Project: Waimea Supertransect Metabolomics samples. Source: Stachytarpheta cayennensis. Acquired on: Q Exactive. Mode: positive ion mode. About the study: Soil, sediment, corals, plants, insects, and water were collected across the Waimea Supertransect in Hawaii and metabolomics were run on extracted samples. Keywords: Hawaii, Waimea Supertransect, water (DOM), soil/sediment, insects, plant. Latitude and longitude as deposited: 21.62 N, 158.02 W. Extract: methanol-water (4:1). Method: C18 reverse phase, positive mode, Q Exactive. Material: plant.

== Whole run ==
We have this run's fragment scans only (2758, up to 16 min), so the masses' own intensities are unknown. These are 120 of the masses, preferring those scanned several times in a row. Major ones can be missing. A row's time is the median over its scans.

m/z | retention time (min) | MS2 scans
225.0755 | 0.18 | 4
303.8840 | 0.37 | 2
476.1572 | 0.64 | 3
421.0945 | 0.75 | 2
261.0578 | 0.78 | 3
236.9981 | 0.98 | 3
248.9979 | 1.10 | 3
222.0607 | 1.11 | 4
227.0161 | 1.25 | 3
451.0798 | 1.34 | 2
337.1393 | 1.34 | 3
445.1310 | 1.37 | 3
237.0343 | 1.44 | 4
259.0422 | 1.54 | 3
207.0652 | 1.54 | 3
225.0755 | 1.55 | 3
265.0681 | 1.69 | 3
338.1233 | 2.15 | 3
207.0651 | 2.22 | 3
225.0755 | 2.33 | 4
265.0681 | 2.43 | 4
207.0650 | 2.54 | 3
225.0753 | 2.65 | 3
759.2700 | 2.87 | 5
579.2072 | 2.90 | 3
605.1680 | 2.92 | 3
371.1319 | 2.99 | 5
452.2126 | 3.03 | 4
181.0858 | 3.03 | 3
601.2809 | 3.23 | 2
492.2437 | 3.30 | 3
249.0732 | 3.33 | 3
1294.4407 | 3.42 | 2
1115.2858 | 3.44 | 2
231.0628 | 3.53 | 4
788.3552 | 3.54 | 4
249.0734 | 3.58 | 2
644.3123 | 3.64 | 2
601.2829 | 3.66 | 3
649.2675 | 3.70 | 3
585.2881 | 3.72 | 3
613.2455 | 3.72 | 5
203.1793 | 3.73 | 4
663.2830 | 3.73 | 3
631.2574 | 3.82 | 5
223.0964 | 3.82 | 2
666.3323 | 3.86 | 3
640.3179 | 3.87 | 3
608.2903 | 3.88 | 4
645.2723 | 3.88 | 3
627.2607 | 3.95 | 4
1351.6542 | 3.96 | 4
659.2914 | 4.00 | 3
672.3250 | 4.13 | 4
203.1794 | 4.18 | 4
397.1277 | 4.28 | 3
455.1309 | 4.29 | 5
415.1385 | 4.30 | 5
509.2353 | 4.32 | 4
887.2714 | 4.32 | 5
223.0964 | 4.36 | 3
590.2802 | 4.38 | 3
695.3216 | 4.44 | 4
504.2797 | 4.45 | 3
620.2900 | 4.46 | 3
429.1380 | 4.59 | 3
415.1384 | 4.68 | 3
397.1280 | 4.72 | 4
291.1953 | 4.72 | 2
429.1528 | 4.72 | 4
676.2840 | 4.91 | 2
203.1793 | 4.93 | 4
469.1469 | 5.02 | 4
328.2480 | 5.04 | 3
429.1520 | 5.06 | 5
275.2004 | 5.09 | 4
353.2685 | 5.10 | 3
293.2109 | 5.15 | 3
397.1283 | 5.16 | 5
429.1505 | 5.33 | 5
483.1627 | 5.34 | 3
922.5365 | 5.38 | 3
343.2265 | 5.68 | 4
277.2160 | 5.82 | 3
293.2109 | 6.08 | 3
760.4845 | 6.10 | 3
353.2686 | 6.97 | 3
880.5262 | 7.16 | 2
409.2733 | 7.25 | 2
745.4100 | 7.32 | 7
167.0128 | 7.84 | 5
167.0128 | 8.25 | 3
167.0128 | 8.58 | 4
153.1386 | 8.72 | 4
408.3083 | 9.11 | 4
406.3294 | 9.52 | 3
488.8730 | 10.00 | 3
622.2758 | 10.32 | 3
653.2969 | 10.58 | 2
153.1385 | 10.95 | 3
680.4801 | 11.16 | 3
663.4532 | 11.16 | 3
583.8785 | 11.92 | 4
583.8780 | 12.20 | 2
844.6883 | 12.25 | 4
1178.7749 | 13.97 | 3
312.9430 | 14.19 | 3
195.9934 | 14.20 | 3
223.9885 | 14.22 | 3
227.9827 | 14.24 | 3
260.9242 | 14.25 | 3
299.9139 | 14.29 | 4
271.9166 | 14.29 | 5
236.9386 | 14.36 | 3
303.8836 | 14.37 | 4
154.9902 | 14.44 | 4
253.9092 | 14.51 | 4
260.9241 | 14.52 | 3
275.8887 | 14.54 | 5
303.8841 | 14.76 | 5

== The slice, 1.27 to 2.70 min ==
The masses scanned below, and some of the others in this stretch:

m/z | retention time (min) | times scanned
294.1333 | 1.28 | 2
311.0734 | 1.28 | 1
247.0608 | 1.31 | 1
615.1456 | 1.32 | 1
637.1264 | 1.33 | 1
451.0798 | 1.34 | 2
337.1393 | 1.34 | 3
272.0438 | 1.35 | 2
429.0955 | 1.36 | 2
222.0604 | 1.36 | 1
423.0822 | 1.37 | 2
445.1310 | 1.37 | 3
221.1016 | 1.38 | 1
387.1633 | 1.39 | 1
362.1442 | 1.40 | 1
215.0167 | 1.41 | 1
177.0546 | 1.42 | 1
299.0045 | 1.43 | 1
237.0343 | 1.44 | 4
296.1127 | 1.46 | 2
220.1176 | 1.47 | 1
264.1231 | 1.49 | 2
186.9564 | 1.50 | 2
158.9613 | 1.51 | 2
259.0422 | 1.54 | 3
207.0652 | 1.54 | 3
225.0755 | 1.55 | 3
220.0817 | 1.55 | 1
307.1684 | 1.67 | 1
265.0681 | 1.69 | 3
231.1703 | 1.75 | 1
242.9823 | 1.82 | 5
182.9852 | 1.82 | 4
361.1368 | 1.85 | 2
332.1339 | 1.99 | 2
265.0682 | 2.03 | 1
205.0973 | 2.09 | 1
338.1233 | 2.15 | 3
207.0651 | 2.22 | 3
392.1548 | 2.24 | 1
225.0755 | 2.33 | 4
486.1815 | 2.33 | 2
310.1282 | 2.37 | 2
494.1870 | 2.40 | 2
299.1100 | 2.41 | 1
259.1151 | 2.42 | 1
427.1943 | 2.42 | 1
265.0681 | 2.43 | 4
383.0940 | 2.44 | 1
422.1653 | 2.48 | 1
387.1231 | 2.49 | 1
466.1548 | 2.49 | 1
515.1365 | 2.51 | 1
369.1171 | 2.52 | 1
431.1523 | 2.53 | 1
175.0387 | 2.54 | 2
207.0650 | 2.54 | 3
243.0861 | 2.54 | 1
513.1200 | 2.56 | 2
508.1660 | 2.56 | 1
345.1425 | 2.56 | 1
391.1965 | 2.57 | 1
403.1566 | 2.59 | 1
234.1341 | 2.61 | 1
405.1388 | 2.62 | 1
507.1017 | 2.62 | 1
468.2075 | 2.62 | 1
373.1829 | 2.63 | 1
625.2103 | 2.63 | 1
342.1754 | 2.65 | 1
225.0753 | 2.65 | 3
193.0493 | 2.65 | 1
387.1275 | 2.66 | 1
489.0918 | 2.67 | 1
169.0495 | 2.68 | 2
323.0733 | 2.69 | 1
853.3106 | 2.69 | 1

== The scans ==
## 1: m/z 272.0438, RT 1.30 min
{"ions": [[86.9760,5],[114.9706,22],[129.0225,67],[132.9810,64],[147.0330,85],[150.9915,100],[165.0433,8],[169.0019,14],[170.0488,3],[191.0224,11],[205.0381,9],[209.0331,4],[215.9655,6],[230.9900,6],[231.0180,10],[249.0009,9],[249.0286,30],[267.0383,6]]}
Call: Reads as calcium adduct ion (CaC9H14NO6+).

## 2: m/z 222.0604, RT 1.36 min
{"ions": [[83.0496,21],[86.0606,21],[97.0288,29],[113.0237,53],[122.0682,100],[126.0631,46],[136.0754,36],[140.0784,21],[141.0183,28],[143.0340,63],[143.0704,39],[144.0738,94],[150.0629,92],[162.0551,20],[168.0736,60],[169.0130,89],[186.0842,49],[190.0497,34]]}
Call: Composition C7H12NO7+; not identified further. A better scan would help confirm this.

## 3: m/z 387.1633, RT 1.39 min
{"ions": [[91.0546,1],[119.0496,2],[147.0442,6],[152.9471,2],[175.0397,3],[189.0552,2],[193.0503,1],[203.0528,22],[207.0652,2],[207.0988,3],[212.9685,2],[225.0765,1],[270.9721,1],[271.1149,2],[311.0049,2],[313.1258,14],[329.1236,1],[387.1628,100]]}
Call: Best ion formula, uncertain: C16H28NaO9+. A better scan would help confirm this.

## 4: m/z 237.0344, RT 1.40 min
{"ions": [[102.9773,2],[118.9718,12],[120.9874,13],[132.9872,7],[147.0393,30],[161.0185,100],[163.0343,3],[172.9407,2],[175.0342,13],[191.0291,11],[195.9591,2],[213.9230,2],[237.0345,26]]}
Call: Reads as inorganic or metal-containing ion. A better scan would help confirm this.

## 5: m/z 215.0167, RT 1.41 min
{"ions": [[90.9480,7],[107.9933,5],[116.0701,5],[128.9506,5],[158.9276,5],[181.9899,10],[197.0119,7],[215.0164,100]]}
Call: Best ion formula, uncertain: C6H8NaO7+. A better scan would help confirm this.

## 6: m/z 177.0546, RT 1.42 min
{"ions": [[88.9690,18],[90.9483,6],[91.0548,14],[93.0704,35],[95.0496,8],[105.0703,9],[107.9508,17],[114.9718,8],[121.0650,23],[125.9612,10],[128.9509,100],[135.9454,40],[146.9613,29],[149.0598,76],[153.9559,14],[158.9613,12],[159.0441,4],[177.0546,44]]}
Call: Neutral losses: CO to 149.0598, C3H2O3 to 91.0548. Fragments: 149.0598 C9H9O2+, 93.0704 C7H9+. Best ion formula, uncertain: C10H9O3+. Some main peaks are unassigned, so the spectrum may be mixed.

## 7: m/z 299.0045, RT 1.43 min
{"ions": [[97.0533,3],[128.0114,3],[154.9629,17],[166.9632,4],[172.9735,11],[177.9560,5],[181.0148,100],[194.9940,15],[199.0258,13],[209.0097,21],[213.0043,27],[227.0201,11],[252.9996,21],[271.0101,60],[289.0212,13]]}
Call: Neutral losses: CO to 271.0101, CH2O2 to 252.9996, C3H2O3 to 213.0043. Tentative formulas, best first: C12H11O5S2+, score 0.11. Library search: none.

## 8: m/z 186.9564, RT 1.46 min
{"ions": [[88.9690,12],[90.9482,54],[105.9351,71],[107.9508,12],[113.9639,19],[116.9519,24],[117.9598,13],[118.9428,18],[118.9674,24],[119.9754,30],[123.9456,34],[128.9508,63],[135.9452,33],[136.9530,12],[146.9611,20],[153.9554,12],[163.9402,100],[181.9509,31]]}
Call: Reads as inorganic or metal-containing ion.

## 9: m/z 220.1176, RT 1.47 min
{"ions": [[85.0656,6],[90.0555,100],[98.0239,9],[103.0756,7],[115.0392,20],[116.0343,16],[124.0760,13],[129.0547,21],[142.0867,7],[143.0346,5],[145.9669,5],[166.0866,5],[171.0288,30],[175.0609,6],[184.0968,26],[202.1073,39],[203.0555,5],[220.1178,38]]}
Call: Neutral losses: H2O to 202.1073, 2 H2O to 184.0968, C3H9NO2 to 129.0547. Fragment formulas: 202.1073 C9H16NO4+, 184.0968 C9H14NO3+, 90.0555 C3H8NO2+. Likely pantothenic acid, CC(C)(CO)C(O)C(=O)NCCC(=O)O (C9H17NO5, [M+H]+).
Chance of each structure for C9H17NO5 [M+H]+:
- pantothenic acid, CC(C)(CO)C(O)C(=O)NCCC(=O)O: 89%
- other: 11%

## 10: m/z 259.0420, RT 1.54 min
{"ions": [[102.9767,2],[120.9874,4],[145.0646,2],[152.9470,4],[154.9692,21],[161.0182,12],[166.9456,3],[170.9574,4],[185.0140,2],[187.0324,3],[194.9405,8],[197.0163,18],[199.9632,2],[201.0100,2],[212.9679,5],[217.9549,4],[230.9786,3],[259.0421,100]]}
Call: Reads as inorganic or metal-containing ion.

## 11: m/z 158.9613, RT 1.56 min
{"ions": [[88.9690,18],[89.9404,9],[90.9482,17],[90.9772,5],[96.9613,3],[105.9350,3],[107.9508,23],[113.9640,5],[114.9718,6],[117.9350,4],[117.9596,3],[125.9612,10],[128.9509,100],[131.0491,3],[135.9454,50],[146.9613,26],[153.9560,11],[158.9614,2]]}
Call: Reads as salt cluster ion.

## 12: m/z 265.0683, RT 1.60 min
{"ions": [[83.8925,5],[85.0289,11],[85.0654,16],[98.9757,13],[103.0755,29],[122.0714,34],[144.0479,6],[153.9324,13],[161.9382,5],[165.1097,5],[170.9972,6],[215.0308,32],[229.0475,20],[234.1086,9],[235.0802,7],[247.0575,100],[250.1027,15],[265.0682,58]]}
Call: Neutral losses: H2O to 247.0575, 2 H2O to 229.0475. C11H14NaO6+; most likely C11H14O6 as [M+Na]+. No structure assigned.
Chance of each structure for C11H14O6 [M+Na]+:
- COC(=O)C1=COC(O)C2C1C=CC2(O)CO: 16%
- COC(=O)C1=COC(O)C2C(C)=CC(O)C12O: 5%
- COC(=O)C1=COC(O)=C2C(C)(O)CCC12O: 4%
- COC(=O)C1=COC(O)C2C(CO)=CCC12O (in silico): 3%
- other: 72%

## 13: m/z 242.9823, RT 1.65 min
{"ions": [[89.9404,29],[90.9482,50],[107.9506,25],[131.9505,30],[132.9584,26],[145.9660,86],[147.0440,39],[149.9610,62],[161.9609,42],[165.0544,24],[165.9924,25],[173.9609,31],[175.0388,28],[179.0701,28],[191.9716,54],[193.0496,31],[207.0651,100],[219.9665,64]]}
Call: Reads as inorganic or metal-containing ion.

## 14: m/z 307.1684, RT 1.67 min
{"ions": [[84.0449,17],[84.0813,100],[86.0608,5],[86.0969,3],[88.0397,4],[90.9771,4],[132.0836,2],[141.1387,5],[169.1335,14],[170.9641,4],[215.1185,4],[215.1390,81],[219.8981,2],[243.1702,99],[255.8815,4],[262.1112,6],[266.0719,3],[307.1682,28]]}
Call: Tentative formulas, best first: C13H27N2O4S+, score 0.83. Top candidate: [M+H]+ of C13H26N2O4S. If C13H27N2O4S+: peaks explained: 243.1702 C12H23N2O3+, 84.0813 C5H10N+. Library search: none.

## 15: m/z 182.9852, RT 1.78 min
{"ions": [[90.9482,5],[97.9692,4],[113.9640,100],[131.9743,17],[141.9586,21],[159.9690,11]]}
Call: Reads as inorganic or metal-containing ion.

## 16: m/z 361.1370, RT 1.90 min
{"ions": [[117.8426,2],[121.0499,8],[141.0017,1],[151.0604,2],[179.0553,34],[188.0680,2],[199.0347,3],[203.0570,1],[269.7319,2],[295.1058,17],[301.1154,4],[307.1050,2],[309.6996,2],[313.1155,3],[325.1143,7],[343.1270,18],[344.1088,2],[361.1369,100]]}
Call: Neutral losses: H2O to 343.1270. Best ion formula, uncertain: C16H22N2NaO6+. This ion alone may not settle the call.

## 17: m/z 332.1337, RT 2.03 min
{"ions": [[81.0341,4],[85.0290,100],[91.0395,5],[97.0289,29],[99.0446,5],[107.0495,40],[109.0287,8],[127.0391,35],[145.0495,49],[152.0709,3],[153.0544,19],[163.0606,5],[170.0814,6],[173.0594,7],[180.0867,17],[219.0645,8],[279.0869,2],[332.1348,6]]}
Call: [M+NH4]+ of C14H18O8; a weak lead is O=C(O)Cc1ccc(OC2OC(CO)C(O)C(O)C2O)cc1 or something close to it.
Chance of each structure for C14H18O8 [M+NH4]+:
- O=C(O)Cc1ccc(OC2OC(CO)C(O)C(O)C2O)cc1: 25%
- O=C(Cc1ccc(O)cc1)OC1OC(CO)C(O)C(O)C1O (in silico): 5%
- 2-Hydroxyphenylacetic acid O-b-glucoside, O=C(O)Cc1ccccc1OC1OC(CO)C(O)C(O)C1O: 4%
- Mandelic acid O-Glucopyranoside, O=C(O)C(OC1OC(CO)C(O)C(O)C1O)c1ccccc1: 4%
- other: 62%

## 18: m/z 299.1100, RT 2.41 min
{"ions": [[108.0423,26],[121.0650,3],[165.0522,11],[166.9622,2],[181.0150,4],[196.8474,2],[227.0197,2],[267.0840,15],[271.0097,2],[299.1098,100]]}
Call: Neutral losses: CH4O to 267.0840. Best ion formula, uncertain: C12H20NaO7+. A better scan would help confirm this.

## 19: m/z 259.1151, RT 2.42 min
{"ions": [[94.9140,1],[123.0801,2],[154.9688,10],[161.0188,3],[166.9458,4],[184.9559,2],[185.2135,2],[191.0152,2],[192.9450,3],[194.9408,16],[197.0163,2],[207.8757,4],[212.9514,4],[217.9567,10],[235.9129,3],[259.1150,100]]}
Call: Reads as inorganic or metal-containing ion.

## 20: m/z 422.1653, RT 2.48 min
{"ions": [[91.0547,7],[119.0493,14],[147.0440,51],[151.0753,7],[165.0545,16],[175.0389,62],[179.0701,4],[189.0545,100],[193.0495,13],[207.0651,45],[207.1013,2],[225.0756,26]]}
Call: Assigned ions: 189.0545 C11H9O3+, 175.0389 C10H7O3+, 147.0440 C9H7O2+. [M+NH4]+ of C17H24O11; a weak lead is gardenoside, COC(=O)C1=COC(OC2OC(CO)C(O)C(O)C2O)C2C1C=CC2(O)CO or something close to it. Class: Prenol lipids.

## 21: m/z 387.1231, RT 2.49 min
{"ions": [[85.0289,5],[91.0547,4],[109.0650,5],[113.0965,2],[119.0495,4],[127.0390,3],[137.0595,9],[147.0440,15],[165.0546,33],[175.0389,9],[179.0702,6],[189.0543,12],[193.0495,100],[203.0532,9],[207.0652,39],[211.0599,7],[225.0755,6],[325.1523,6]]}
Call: Tentative formulas, best first: C24H19O5+, score 0.59. If C24H19O5+: assigned ions: 207.0652 C11H11O4+, 193.0495 C10H9O4+. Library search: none.

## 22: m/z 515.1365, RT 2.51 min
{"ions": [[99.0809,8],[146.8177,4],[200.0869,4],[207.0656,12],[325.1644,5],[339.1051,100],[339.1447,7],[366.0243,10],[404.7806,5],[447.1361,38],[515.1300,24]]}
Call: Neutral losses: C6H8O6 to 339.1051. Best ion formula, uncertain: C20H28NaO14+.

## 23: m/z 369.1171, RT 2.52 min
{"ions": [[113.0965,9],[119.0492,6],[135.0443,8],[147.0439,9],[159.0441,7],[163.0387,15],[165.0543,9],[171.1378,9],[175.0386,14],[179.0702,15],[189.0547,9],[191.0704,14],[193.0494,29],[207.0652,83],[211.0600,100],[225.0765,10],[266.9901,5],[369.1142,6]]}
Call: Neutral losses: C6H10O5 to 207.0652. [M+H-2H2O]+ of C17H24O11; a weak lead is Feretoside, COC(=O)C1=COC(OC2OC(CO)C(O)C(O)C2O)C2C(CO)=CC(O)C12 or something close to it.

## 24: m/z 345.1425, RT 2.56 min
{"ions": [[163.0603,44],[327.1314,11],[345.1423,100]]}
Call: Small ions: 163.0603 C6H11O5+. Often a marker: 163.0603 (hexose oxonium); isomers are possible. Tentative formulas, best first: C16H22N2NaO5+, score 0.22. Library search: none.

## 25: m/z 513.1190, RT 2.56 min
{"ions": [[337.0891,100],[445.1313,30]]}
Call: Neutral losses: C6H8O6 to 337.0891. C20H26NaO14+; most likely C20H26O14 as [M+Na]+. No structure assigned. This ion alone may not settle the call.

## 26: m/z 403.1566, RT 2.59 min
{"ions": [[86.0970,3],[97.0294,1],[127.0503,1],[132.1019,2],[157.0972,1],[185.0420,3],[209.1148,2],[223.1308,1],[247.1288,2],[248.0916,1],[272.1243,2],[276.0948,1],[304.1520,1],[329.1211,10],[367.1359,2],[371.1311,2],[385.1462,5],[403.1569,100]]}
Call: Neutral losses: H2O to 385.1462, CH4O to 371.1311, 2 H2O to 367.1359. Tentative formulas, best first: C14H23N6O8+, score 0.52. Top candidate: [M+H]+ of C14H22N6O8. If C14H23N6O8+: fragment formulas: 385.1462 C14H21N6O7+, 329.1211 C11H17N6O6+, 86.0970 C5H12N+. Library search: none.

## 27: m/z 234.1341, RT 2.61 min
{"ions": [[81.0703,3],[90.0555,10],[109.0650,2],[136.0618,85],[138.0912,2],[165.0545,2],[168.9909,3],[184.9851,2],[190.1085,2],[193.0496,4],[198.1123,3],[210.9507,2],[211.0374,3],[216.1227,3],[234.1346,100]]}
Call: Small ions: 136.0618 C5H6N5+, 90.0555 C3H8NO2+. Often a marker: 136.0618 (protonated adenine); isomers are possible. No confident formula. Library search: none.

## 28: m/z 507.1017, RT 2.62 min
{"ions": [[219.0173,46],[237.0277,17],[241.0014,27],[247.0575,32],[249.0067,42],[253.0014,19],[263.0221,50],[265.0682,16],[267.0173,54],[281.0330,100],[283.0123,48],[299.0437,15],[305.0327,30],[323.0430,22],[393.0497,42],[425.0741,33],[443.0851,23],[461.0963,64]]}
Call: Neutral losses: CH2O2 to 461.0963. No confident formula. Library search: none.

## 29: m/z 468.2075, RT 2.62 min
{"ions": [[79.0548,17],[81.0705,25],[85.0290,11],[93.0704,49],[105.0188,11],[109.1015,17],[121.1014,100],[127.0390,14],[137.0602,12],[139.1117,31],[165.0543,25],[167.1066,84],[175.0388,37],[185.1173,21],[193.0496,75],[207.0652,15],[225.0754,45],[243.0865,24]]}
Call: C19H34NO12+; most likely C19H30O12 as [M+NH4]+. No structure assigned.

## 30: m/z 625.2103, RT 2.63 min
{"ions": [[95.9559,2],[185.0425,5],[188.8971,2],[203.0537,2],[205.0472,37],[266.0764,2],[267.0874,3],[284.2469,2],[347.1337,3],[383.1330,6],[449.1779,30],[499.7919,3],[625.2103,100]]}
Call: Neutral losses: C6H8O6 to 449.1779. C27H38NaO15+; most likely C27H38O15 as [M+Na]+. No structure assigned.

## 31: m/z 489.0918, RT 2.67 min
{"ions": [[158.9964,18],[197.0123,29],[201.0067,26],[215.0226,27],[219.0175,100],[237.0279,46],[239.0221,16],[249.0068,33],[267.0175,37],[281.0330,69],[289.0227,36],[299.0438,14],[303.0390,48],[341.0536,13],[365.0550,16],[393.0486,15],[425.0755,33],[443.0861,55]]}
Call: Reads as metal adduct ion.

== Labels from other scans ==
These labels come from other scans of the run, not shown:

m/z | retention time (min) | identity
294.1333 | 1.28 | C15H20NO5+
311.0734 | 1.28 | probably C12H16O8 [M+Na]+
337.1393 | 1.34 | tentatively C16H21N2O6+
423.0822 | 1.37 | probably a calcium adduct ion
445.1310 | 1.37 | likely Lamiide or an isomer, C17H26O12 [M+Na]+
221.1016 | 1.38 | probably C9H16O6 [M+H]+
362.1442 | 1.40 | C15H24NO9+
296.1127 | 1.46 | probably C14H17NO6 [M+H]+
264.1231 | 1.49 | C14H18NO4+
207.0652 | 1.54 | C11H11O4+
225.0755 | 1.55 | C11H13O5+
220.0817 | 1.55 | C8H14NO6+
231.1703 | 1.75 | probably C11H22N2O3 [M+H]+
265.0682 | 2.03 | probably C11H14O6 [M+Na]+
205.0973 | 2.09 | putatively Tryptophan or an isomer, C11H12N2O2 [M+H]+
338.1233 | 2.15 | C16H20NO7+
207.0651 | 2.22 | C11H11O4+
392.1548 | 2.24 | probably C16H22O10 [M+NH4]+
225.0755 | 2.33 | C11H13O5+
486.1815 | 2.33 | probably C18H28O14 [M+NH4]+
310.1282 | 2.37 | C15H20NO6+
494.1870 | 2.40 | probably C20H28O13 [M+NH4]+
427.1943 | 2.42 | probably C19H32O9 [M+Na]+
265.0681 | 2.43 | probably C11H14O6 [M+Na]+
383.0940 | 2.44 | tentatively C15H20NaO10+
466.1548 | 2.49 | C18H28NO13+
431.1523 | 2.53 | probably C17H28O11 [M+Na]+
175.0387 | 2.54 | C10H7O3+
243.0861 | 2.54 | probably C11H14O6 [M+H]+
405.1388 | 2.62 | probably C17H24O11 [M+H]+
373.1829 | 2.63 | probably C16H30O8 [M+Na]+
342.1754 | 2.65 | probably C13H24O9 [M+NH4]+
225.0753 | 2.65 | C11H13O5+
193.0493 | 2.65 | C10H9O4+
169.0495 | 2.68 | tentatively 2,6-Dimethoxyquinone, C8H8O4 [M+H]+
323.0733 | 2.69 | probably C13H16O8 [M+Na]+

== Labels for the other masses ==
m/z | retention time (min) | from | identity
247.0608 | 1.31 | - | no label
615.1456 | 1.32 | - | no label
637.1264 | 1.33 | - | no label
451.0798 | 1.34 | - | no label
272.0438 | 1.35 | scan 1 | probably a calcium adduct ion
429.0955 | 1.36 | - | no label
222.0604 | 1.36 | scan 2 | probably C7H12NO7+
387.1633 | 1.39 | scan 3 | tentatively C16H28NaO9+
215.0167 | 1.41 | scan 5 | tentatively C6H8NaO7+
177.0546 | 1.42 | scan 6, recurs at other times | tentatively C10H9O3+ (the spectrum may be mixed) (perhaps background, or a peak's tail)
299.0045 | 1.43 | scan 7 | no label
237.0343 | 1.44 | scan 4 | probably an inorganic or metal-containing ion
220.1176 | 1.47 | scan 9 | likely pantothenic acid, C9H17NO5 [M+H]+
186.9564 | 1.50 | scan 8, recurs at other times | probably an inorganic or metal-containing ion (perhaps background, or a peak's tail)
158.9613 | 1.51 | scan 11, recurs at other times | probably a salt cluster ion (perhaps background, or a peak's tail)
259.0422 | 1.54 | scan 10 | probably an inorganic or metal-containing ion
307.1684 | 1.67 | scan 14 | no label
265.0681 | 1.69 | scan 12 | probably C11H14O6 [M+Na]+
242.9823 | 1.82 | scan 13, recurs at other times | probably an inorganic or metal-containing ion (perhaps background, or a peak's tail)
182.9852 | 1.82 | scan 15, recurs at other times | probably an inorganic or metal-containing ion (perhaps background, or a peak's tail)
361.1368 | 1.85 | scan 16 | tentatively C16H22N2NaO6+
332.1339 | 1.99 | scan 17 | tentatively O=C(O)Cc1ccc(OC2OC(CO)C(O)C(O)C2O)cc1 or an isomer, C14H18O8 [M+NH4]+
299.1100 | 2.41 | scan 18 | tentatively C12H20NaO7+
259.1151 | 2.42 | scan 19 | probably an inorganic or metal-containing ion
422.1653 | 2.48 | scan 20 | tentatively gardenoside or an isomer, C17H24O11 [M+NH4]+
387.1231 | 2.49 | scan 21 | no label
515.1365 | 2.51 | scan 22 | tentatively C20H28NaO14+
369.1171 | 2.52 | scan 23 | tentatively Feretoside or an isomer, C17H24O11 [M+H-2H2O]+
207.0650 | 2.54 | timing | probably [M+H-2H2O]+ of the molecule that gives 243.0861 (C11H14O6)
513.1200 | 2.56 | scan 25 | probably C20H26O14 [M+Na]+
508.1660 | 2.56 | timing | probably [M+NH4]+ of the molecule that gives 513.1200 (C20H26O14)
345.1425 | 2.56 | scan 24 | no label
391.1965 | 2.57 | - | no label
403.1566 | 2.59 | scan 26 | no label
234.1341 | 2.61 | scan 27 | no label
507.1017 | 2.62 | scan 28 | no label
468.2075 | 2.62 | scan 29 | probably C19H30O12 [M+NH4]+
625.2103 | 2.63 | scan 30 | probably C27H38O15 [M+Na]+
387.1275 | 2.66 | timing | probably [M+H-H2O]+ of the molecule that gives 405.1388 (C17H24O11)
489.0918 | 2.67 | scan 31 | probably a metal adduct ion
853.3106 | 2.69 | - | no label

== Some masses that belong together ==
- At 2.54 min, 2 masses probably come from one molecule, C11H14O6: 243.0861 [M+H]+ and 207.0650 [M+H-2H2O]+.
- At 2.56 min, 2 masses probably come from one molecule, C20H26O14: 513.1200 [M+Na]+ and 508.1660 [M+NH4]+.
- At 2.62 min, 2 masses probably come from one molecule, C17H24O11: 405.1388 [M+H]+ and 387.1275 [M+H-H2O]+.